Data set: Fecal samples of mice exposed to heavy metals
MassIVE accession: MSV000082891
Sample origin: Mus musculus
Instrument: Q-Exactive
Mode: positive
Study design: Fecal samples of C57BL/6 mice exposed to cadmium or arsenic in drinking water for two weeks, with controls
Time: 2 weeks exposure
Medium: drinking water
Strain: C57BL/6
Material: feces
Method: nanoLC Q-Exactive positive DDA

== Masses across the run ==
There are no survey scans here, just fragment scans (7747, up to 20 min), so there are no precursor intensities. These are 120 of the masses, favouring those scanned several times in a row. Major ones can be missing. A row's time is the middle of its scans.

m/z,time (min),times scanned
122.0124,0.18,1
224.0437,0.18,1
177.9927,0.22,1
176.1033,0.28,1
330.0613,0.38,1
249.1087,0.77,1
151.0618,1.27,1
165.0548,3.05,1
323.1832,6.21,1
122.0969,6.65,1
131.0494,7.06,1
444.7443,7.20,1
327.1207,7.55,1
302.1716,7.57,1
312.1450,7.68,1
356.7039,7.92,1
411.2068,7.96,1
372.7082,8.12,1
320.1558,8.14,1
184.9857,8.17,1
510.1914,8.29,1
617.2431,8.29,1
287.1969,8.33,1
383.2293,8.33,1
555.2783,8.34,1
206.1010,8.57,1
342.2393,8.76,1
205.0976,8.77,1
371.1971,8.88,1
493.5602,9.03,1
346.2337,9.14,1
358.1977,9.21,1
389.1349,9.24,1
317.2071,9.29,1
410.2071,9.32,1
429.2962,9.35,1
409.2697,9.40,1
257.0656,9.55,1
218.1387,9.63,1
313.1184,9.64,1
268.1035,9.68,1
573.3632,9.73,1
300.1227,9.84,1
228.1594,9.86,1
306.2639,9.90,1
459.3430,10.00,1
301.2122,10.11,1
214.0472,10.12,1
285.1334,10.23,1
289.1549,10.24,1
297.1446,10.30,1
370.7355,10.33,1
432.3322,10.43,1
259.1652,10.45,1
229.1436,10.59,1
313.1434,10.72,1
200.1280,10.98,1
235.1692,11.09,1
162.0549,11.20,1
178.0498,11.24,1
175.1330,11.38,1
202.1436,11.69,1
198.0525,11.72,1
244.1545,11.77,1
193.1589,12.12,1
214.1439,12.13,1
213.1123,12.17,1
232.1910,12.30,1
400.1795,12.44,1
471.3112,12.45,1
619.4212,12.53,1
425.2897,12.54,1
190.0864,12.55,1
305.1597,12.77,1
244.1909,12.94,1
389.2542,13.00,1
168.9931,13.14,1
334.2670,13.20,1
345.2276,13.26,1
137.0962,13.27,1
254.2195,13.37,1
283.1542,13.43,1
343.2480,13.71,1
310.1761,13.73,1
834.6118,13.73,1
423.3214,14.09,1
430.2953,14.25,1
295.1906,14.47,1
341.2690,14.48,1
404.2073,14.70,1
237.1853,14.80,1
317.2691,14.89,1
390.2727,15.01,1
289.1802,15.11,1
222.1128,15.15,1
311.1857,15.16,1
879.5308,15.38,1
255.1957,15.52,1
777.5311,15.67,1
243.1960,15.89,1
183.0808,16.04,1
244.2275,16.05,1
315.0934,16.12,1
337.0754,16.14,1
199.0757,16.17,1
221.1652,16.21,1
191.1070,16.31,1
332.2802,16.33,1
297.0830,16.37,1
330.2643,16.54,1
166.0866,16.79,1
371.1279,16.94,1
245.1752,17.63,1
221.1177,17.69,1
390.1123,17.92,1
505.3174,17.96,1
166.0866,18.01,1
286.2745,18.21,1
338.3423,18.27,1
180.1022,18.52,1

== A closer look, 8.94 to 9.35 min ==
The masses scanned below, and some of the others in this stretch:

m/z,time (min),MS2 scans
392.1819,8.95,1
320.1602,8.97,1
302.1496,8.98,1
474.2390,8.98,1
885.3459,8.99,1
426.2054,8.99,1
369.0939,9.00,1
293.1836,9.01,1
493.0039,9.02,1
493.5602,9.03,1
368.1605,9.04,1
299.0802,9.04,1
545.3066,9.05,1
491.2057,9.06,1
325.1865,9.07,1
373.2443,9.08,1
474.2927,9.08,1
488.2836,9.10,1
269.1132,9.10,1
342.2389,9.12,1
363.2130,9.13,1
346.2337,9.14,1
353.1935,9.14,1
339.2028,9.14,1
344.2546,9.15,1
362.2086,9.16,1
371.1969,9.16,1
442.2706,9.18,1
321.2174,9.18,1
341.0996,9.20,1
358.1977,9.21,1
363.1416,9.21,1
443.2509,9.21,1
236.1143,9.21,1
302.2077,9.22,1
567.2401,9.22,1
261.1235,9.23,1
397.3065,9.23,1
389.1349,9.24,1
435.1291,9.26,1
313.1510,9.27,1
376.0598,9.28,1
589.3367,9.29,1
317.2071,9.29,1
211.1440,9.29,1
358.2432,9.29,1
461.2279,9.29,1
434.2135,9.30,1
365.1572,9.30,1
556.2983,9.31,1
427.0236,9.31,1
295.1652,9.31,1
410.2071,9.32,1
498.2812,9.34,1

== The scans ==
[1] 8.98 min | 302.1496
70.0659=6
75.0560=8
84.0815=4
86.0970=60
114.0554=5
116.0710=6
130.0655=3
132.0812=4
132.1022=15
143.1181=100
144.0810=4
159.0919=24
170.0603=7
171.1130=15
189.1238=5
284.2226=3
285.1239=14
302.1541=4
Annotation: Ion formula C16H20N3O3+; adduct and structure open. Confidence 1.00. Class: Carboxylic acids and derivatives.
Fragment ions: 70.0659 C4H8N+ | 75.0560 C2H7N2O+ | 84.0815 C5H10N+ | 86.0970 C5H12N+ | 114.0554 C5H8NO2+ | 116.0710 C5H10NO2+ | 132.0812 C9H10N+ | 132.1022 C6H14NO2+ | 143.1181 C7H15N2O+ | 144.0810 C10H10N+ | 159.0919 C10H11N2+ | 170.0603 C11H8NO+ | 171.1130 C8H15N2O2+ | 285.1239 C16H17N2O3+ (loss of NH3) | 302.1541 C16H20N3O3+ precursor

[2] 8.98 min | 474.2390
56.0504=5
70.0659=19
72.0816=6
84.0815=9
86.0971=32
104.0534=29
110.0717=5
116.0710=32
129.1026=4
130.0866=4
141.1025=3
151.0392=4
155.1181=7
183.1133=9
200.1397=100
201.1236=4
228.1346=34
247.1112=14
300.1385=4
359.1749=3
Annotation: Likely formula C20H35N5O6S ([M+H]+, ion C20H36N5O6S+). Confidence 0.78.
Fragment ions: 56.0504 C3H6N+ | 70.0659 C4H8N+ | 72.0816 C4H10N+ | 84.0815 C5H10N+ | 86.0971 C5H12N+ | 104.0534 C4H10NS+ | 110.0717 C5H8N3+ | 116.0710 C5H10NO2+ | 129.1026 C6H13N2O+ | 155.1181 C8H15N2O+ | 183.1133 C9H15N2O2+ | 200.1397 C9H18N3O2+ | 228.1346 C10H18N3O3+ | 300.1385 C13H22N3O3S+

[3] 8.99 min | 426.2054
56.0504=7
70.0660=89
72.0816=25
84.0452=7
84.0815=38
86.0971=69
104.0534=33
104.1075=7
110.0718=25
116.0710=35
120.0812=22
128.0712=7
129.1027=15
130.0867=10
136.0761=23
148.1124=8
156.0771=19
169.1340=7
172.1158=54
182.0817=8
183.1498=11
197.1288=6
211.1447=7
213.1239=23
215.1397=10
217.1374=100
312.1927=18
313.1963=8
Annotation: [M+H]+ of C20H31N3O5S; a weak lead is Met-Leu-Tyr, CSCCC(N)C(=O)NC(CC(C)C)C(=O)NC(Cc1ccc(O)cc1)C(=O)O or something close to it. Confidence 0.51.
Fragment ions: 56.0504 C3H6N+ | 70.0660 C4H8N+ | 72.0816 C4H10N+ | 84.0452 C4H6NO+ | 84.0815 C5H10N+ | 86.0971 C5H12N+ | 104.0534 C4H10NS+ | 104.1075 C5H14NO+ | 110.0718 C5H8N3+ | 116.0710 C5H10NO2+ | 120.0812 C8H10N+ | 128.0712 C6H10NO2+ | 129.1027 C6H13N2O+ | 130.0867 C6H12NO2+ | 136.0761 C8H10NO+ | 148.1124 C10H14N+ | 156.0771 C6H10N3O2+ | 169.1340 C9H17N2O+ | 172.1158 C9H18NS+ | 182.0817 C9H12NO3+ | 183.1498 C10H19N2O+ | 197.1288 C10H17N2O2+ | 211.1447 C11H19N2O2+ | 213.1239 C10H17N2O3+ | 215.1397 C10H19N2O3+ | 217.1374 C10H21N2OS+ | 312.1927 C15H26N3O4+

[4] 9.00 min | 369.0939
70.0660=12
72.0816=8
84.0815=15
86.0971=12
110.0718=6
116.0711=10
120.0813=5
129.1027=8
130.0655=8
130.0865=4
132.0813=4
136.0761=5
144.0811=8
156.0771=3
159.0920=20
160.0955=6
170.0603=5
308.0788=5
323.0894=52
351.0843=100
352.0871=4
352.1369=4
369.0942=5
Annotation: Formula only (level 4): C15H16N2O9, [M+H]+.
Fragment ions: 70.0660 C4H8N+ | 72.0816 C4H10N+ | 84.0815 C5H10N+ | 86.0971 C5H12N+ | 116.0711 C5H10NO2+ | 120.0813 C8H10N+ | 130.0655 C9H8N+ | 130.0865 C6H12NO2+ | 136.0761 C8H10NO+ | 144.0811 C10H10N+ | 159.0920 C10H11N2+ | 170.0603 C11H8NO+ | 308.0788 C14H14NO7+ (loss of CH3NO2) | 323.0894 C14H15N2O7+ (loss of CH2O2) | 351.0843 C15H15N2O8+ (loss of H2O) | 369.0942 C15H17N2O9+ precursor

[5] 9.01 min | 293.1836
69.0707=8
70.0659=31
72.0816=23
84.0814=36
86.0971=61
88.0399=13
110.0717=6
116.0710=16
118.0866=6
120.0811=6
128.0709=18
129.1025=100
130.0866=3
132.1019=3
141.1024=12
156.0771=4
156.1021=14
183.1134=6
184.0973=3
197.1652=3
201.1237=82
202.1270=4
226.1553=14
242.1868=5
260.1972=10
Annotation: Fragments with one fitting formula: 118.0866 C5H12NO2+, 116.0710 C5H10NO2+, 88.0399 C3H6NO2+, 86.0971 C5H12N+, 84.0814 C5H10N+, 72.0816 C4H10N+, 70.0659 C4H8N+, 69.0707 C5H9+. Often a marker: 86.0971 (leucine or isoleucine immonium), 84.0814 (lysine or pipecolate immonium), 70.0659 (proline immonium); isomers are possible.

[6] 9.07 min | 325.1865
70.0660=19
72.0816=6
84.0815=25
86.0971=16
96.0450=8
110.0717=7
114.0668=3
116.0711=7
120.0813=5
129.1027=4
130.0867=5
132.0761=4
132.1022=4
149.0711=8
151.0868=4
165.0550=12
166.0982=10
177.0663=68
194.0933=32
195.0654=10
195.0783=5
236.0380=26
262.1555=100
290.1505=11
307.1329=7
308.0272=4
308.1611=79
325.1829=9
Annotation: Ion formula C15H25N4O4+; adduct and structure open. Confidence 0.99. Class: Carboxylic acids and derivatives.
Fragment ions: 70.0660 C4H8N+ | 72.0816 C4H10N+ | 84.0815 C5H10N+ | 86.0971 C5H12N+ | 96.0450 C5H6NO+ | 110.0717 C5H8N3+ | 116.0711 C5H10NO2+ | 120.0813 C8H10N+ | 129.1027 C6H13N2O+ | 130.0867 C6H12NO2+ | 132.1022 C6H14NO2+ | 149.0711 C8H9N2O+ | 151.0868 C8H11N2O+ | 165.0550 C9H9O3+ | 166.0982 C8H12N3O+ | 177.0663 C9H9N2O2+ | 194.0933 C9H12N3O2+ | 195.0654 C10H11O4+ | 262.1555 C14H20N3O2+ (loss of CH5NO2) | 290.1505 C15H20N3O3+ (loss of H2O + NH3) | 308.1611 C15H22N3O4+ (loss of NH3)

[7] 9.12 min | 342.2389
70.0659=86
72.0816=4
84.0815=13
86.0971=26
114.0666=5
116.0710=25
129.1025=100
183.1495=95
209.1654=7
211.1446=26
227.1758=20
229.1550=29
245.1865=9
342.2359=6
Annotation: Ion formula C17H32N3O4+; adduct and structure open. Confidence 1.00.
Fragment ions: 70.0659 C4H8N+ | 84.0815 C5H10N+ | 86.0971 C5H12N+ | 114.0666 C4H8N3O+ | 116.0710 C5H10NO2+ | 129.1025 C6H13N2O+ | 183.1495 C10H19N2O+ | 209.1654 C12H21N2O+ | 211.1446 C11H19N2O2+ | 227.1758 C12H23N2O2+ | 229.1550 C11H21N2O3+ | 245.1865 C12H25N2O3+ (loss of C5H7NO)

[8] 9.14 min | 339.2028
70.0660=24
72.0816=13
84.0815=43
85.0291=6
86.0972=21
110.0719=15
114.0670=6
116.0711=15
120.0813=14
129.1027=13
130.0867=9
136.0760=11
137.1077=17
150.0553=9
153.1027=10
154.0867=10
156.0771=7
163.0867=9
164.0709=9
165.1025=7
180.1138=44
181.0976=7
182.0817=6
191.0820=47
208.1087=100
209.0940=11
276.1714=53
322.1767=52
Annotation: Best ion formula, uncertain: C16H27N4O4+. Confidence 0.63.
Fragment ions: 70.0660 C4H8N+ | 72.0816 C4H10N+ | 84.0815 C5H10N+ | 85.0291 C4H5O2+ | 86.0972 C5H12N+ | 110.0719 C5H8N3+ | 114.0670 C4H8N3O+ | 116.0711 C5H10NO2+ | 120.0813 C8H10N+ | 129.1027 C6H13N2O+ | 130.0867 C6H12NO2+ | 136.0760 C8H10NO+ | 137.1077 C8H13N2+ | 150.0553 C8H8NO2+ | 153.1027 C8H13N2O+ | 154.0867 C8H12NO2+ | 156.0771 C6H10N3O2+ | 163.0867 C9H11N2O+ | 164.0709 C9H10NO2+ | 165.1025 C9H13N2O+ | 180.1138 C9H14N3O+ | 181.0976 C9H13N2O2+ | 182.0817 C9H12NO3+ | 191.0820 C10H11N2O2+ | 208.1087 C10H14N3O2+ | 209.0940 C10H13N2O3+ | 276.1714 C15H22N3O2+ (loss of CH5NO2) | 322.1767 C16H24N3O4+ (loss of NH3)

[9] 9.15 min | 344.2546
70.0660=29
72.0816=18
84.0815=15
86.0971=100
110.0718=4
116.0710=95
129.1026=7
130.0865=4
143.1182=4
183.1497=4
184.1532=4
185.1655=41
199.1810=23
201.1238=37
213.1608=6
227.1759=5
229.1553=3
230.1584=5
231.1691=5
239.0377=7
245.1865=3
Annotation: Likely formula C17H33N3O4 ([M+H]+, ion C17H34N3O4+). Confidence 0.96.
Fragment ions: 70.0660 C4H8N+ | 72.0816 C4H10N+ | 84.0815 C5H10N+ | 86.0971 C5H12N+ | 110.0718 C5H8N3+ | 116.0710 C5H10NO2+ | 129.1026 C6H13N2O+ | 143.1182 C7H15N2O+ | 183.1497 C10H19N2O+ | 185.1655 C10H21N2O+ | 199.1810 C11H23N2O+ | 201.1238 C9H17N2O3+ | 213.1608 C11H21N2O2+ | 227.1759 C12H23N2O2+

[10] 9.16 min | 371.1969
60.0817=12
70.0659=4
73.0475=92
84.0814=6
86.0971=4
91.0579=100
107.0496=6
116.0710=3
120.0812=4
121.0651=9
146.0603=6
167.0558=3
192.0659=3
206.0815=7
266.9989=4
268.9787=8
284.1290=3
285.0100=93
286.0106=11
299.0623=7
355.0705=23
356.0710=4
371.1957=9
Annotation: Likely siloxane background ion. Confidence 0.95.

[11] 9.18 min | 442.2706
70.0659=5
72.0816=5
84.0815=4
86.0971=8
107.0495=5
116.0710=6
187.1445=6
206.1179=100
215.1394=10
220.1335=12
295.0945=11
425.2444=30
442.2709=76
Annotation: Ion formula C25H36N3O4+; adduct and structure open. Confidence 0.94. Class: Phenols.
Fragment ions: 70.0659 C4H8N+ | 72.0816 C4H10N+ | 86.0971 C5H12N+ | 107.0495 C7H7O+ | 116.0710 C5H10NO2+ | 187.1445 C9H19N2O2+ | 206.1179 C12H16NO2+ | 215.1394 C10H19N2O3+ | 220.1335 C13H18NO2+ | 425.2444 C25H33N2O4+ (loss of NH3) | 442.2709 C25H36N3O4+ precursor
Chance of each structure for C25H35N3O4 [M+H]+: NCCCCN(CCCNC(=O)CCc1ccc(O)cc1)C(=O)CCc1ccc(O)cc1 (in silico) (4%) | NCCCN(CCCCNC(=O)CCc1ccc(O)cc1)C(=O)CCc1ccc(O)cc1 (in silico) (4%) | O=C(CCc1ccc(O)cc1)NCCCCNCCCNC(=O)CCc1ccc(O)cc1 (in silico) (3%) | other (89%)

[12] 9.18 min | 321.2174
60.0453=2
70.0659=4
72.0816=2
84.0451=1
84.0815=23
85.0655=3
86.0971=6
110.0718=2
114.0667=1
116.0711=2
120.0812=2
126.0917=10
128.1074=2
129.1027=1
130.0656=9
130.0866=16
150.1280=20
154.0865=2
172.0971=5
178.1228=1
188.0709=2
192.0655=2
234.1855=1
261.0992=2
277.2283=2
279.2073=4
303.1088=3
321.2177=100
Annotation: Formula only (level 4): C18H28N2O3, [M+H]+.
Fragment ions: 60.0453 C2H6NO+ | 70.0659 C4H8N+ | 72.0816 C4H10N+ | 84.0451 C4H6NO+ | 84.0815 C5H10N+ | 85.0655 C5H9O+ | 86.0971 C5H12N+ | 116.0711 C5H10NO2+ | 120.0812 C8H10N+ | 126.0917 C7H12NO+ | 128.1074 C7H14NO+ | 129.1027 C6H13N2O+ | 130.0656 C9H8N+ | 130.0866 C6H12NO2+ | 150.1280 C10H16N+ | 154.0865 C8H12NO2+ | 172.0971 C8H14NO3+ | 178.1228 C11H16NO+ | 192.0655 C10H10NO3+ | 234.1855 C15H24NO+ (loss of C3H5NO2) | 277.2283 C17H29N2O+ (loss of CO2) | 279.2073 C16H27N2O2+ (loss of C2H2O) | 321.2177 C18H29N2O3+ precursor

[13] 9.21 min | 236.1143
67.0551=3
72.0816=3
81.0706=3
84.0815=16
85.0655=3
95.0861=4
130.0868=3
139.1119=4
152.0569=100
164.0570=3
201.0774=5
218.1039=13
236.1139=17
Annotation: Likely formula C10H13N5O2 ([M+H]+, ion C10H14N5O2+). Confidence 0.96. Class: Imidazopyrimidines.
Fragment ions: 84.0815 C5H10N+ | 152.0569 C5H6N5O+ (loss of C5H8O) | 201.0774 C10H9N4O+ (loss of H2O + NH3) | 218.1039 C10H12N5O+ (loss of H2O) | 236.1139 C10H14N5O2+ precursor

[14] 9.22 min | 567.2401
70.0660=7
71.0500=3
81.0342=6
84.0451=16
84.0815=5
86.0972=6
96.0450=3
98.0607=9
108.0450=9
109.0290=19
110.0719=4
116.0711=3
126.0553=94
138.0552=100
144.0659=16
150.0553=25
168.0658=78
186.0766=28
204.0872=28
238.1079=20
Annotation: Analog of (NAG)(DAM)-None (CC(=O)NC1C(OC2C(COC(C)=O)OC(O)C(NC(C)=O)C2OC(C)C(=O)O)OC(CO)C(O)C1O); mass difference +28.0313, +C2H4. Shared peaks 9, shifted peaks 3. So [M+H]+ of C23H38N2O14. Treat the relationship as a lead only.
Fragment ions: 126.0553 C6H8NO2+ | 138.0552 C7H8NO2+ | 144.0659 C6H10NO3+ | 150.0553 C8H8NO2+ | 168.0658 C8H10NO3+ | 186.0766 C8H12NO4+ | 204.0872 C8H14NO5+ | 238.1079 C12H16NO4+

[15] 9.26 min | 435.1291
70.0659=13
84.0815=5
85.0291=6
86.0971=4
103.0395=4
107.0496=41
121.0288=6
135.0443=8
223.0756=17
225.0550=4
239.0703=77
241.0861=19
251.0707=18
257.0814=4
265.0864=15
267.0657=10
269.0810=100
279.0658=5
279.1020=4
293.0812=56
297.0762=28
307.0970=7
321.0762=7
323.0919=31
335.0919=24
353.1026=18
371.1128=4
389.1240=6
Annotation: The ion is best explained as C21H23O10+.
Fragment ions: 85.0291 C4H5O2+ | 103.0395 C4H7O3+ | 107.0496 C7H7O+ | 121.0288 C7H5O2+ | 135.0443 C8H7O2+ | 223.0756 C15H11O2+ | 239.0703 C15H11O3+ | 241.0861 C15H13O3+ | 251.0707 C16H11O3+ | 257.0814 C15H13O4+ | 265.0864 C17H13O3+ | 267.0657 C16H11O4+ | 269.0810 C16H13O4+ | 279.1020 C18H15O3+ | 293.0812 C18H13O4+ | 297.0762 C17H13O5+ | 307.0970 C19H15O4+ | 321.0762 C19H13O5+ | 323.0919 C19H15O5+ | 335.0919 C20H15O5+ | 353.1026 C20H17O6+ | 371.1128 C20H19O7+ (loss of CH2O2 + H2O) | 389.1240 C20H21O8+ (loss of CH2O2)

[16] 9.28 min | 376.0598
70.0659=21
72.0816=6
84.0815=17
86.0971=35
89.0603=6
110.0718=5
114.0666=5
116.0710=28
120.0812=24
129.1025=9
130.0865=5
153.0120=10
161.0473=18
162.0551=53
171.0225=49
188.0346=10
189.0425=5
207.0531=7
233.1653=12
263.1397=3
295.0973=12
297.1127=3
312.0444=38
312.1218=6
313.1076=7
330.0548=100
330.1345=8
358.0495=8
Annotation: Formula C16H13N3O6S ([M+H]+), rings plus double bonds: 12. No structure assigned.
Fragment ions: 70.0659 C4H8N+ | 110.0718 C5H8N3+ | 114.0666 C4H8N3O+ | 120.0812 C8H10N+ | 153.0120 C6H5N2OS+ | 161.0473 C9H7NO2+• | 162.0551 C9H8NO2+ | 171.0225 C6H7N2O2S+ | 295.0973 C16H13N3O3+• | 312.0444 C15H10N3O3S+ (loss of CH2O2 + H2O) | 330.0548 C15H12N3O4S+ (loss of CH2O2) | 358.0495 C16H12N3O5S+ (loss of H2O)

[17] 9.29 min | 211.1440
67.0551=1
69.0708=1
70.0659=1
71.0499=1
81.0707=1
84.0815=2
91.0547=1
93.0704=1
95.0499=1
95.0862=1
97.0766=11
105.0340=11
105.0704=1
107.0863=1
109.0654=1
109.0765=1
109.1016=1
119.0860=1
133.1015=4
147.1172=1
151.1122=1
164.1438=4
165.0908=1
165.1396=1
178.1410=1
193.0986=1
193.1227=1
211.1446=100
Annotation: Ion formula C11H19N2O2+; adduct and structure open. Possibly formed in the source. Confidence 0.94.
Fragment ions: 67.0551 C5H7+ | 69.0708 C5H9+ | 70.0659 C4H8N+ | 71.0499 C4H7O+ | 81.0707 C6H9+ | 84.0815 C5H10N+ | 91.0547 C7H7+ | 93.0704 C7H9+ | 95.0499 C6H7O+ | 95.0862 C7H11+ | 97.0766 C5H9N2+ | 105.0340 C7H5O+ | 105.0704 C8H9+ | 107.0863 C8H11+ | 109.0654 C7H9O+ | 109.0765 C6H9N2+ | 109.1016 C8H13+ | 119.0860 C9H11+ (loss of C2H8N2O2) | 133.1015 C10H13+ (loss of CH6N2O2) | 151.1122 C10H15O+ (loss of CH4N2O) | 165.0908 C10H13O2+ (loss of CH6N2) | 165.1396 C10H17N2+ (loss of CH2O2) | 211.1446 C11H19N2O2+ precursor

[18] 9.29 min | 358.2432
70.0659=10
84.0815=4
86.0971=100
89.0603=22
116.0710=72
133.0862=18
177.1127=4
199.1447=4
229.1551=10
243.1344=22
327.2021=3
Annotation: Fragments with one fitting formula: 116.0710 C5H10NO2+, 89.0603 C4H9O2+, 86.0971 C5H12N+, 70.0659 C4H8N+. Often a marker: 89.0603 (polyethylene glycol unit), 86.0971 (leucine or isoleucine immonium); isomers are possible.

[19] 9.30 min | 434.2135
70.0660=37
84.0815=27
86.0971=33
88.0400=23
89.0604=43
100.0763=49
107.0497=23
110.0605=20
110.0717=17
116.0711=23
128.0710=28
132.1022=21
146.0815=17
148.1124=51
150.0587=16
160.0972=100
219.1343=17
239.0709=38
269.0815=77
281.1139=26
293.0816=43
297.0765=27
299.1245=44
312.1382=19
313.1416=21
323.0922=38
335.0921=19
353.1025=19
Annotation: Fragments with one fitting formula: 148.1124 C10H14N+, 146.0815 C6H12NO3+, 116.0711 C5H10NO2+, 110.0717 C5H8N3+, 110.0605 C6H8NO+, 107.0497 C7H7O+, 100.0763 C5H10NO+, 89.0604 C4H9O2+, 88.0400 C3H6NO2+, 86.0971 C5H12N+, 84.0815 C5H10N+, 70.0660 C4H8N+. Often a marker: 110.0717 (histidine immonium), 89.0604 (polyethylene glycol unit), 86.0971 (leucine or isoleucine immonium); isomers are possible.

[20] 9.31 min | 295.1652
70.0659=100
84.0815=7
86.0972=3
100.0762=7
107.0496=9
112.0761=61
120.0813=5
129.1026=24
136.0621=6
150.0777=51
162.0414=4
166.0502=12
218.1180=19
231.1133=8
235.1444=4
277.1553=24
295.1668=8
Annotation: Ion formula C15H23N2O4+; adduct and structure open. Confidence 0.98.
Fragment ions: 70.0659 C4H8N+ | 84.0815 C5H10N+ | 100.0762 C5H10NO+ | 107.0496 C7H7O+ | 112.0761 C6H10NO+ | 120.0813 C8H10N+ | 129.1026 C6H13N2O+ | 166.0502 C8H8NO3+ | 218.1180 C13H16NO2+ (loss of C2H7NO2) | 231.1133 C13H15N2O2+ | 235.1444 C13H19N2O2+ (loss of C2H4O2) | 277.1553 C15H21N2O3+ (loss of H2O) | 295.1668 C15H23N2O4+ precursor

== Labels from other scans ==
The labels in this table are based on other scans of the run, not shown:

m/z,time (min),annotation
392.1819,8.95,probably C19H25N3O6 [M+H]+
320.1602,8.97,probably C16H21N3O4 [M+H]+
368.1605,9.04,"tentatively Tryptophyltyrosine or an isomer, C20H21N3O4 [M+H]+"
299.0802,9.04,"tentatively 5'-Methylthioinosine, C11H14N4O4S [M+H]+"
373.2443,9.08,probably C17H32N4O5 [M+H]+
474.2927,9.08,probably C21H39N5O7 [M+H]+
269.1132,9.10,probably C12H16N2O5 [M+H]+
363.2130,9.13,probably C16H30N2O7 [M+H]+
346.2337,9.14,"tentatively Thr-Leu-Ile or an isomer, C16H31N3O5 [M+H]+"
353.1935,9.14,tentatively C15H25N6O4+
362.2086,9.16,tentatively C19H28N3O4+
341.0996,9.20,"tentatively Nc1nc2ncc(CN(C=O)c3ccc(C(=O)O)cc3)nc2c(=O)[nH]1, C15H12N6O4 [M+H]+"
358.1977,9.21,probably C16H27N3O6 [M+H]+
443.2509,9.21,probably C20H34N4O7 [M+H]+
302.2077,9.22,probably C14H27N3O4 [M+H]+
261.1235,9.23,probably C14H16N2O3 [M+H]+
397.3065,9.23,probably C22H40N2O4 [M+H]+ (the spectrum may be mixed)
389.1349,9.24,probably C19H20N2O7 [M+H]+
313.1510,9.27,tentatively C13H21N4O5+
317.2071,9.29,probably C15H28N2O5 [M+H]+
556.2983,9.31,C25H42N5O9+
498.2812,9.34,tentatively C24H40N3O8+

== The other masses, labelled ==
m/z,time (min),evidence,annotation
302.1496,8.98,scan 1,C16H20N3O3+
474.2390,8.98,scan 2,probably C20H35N5O6S [M+H]+
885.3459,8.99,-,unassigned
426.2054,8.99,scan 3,"tentatively Met-Leu-Tyr or an isomer, C20H31N3O5S [M+H]+"
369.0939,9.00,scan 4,probably C15H16N2O9 [M+H]+
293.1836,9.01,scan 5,unassigned
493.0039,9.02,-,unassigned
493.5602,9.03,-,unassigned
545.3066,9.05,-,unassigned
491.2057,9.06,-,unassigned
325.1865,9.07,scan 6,C15H25N4O4+
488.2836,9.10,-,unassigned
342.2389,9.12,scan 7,C17H32N3O4+
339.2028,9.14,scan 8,tentatively C16H27N4O4+
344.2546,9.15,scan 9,probably C17H33N3O4 [M+H]+
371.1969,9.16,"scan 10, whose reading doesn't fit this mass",unassigned
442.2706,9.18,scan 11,C25H36N3O4+
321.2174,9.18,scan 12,probably C18H28N2O3 [M+H]+
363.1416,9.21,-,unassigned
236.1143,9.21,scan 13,probably C10H13N5O2 [M+H]+
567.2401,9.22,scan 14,probably C23H38N2O14 [M+H]+
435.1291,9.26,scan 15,C21H23O10+
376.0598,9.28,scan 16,probably C16H13N3O6S [M+H]+
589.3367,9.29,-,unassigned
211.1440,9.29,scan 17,C11H19N2O2+
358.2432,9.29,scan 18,unassigned
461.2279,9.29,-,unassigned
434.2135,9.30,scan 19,unassigned
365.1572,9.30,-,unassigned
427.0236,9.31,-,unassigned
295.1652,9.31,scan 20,C15H23N2O4+
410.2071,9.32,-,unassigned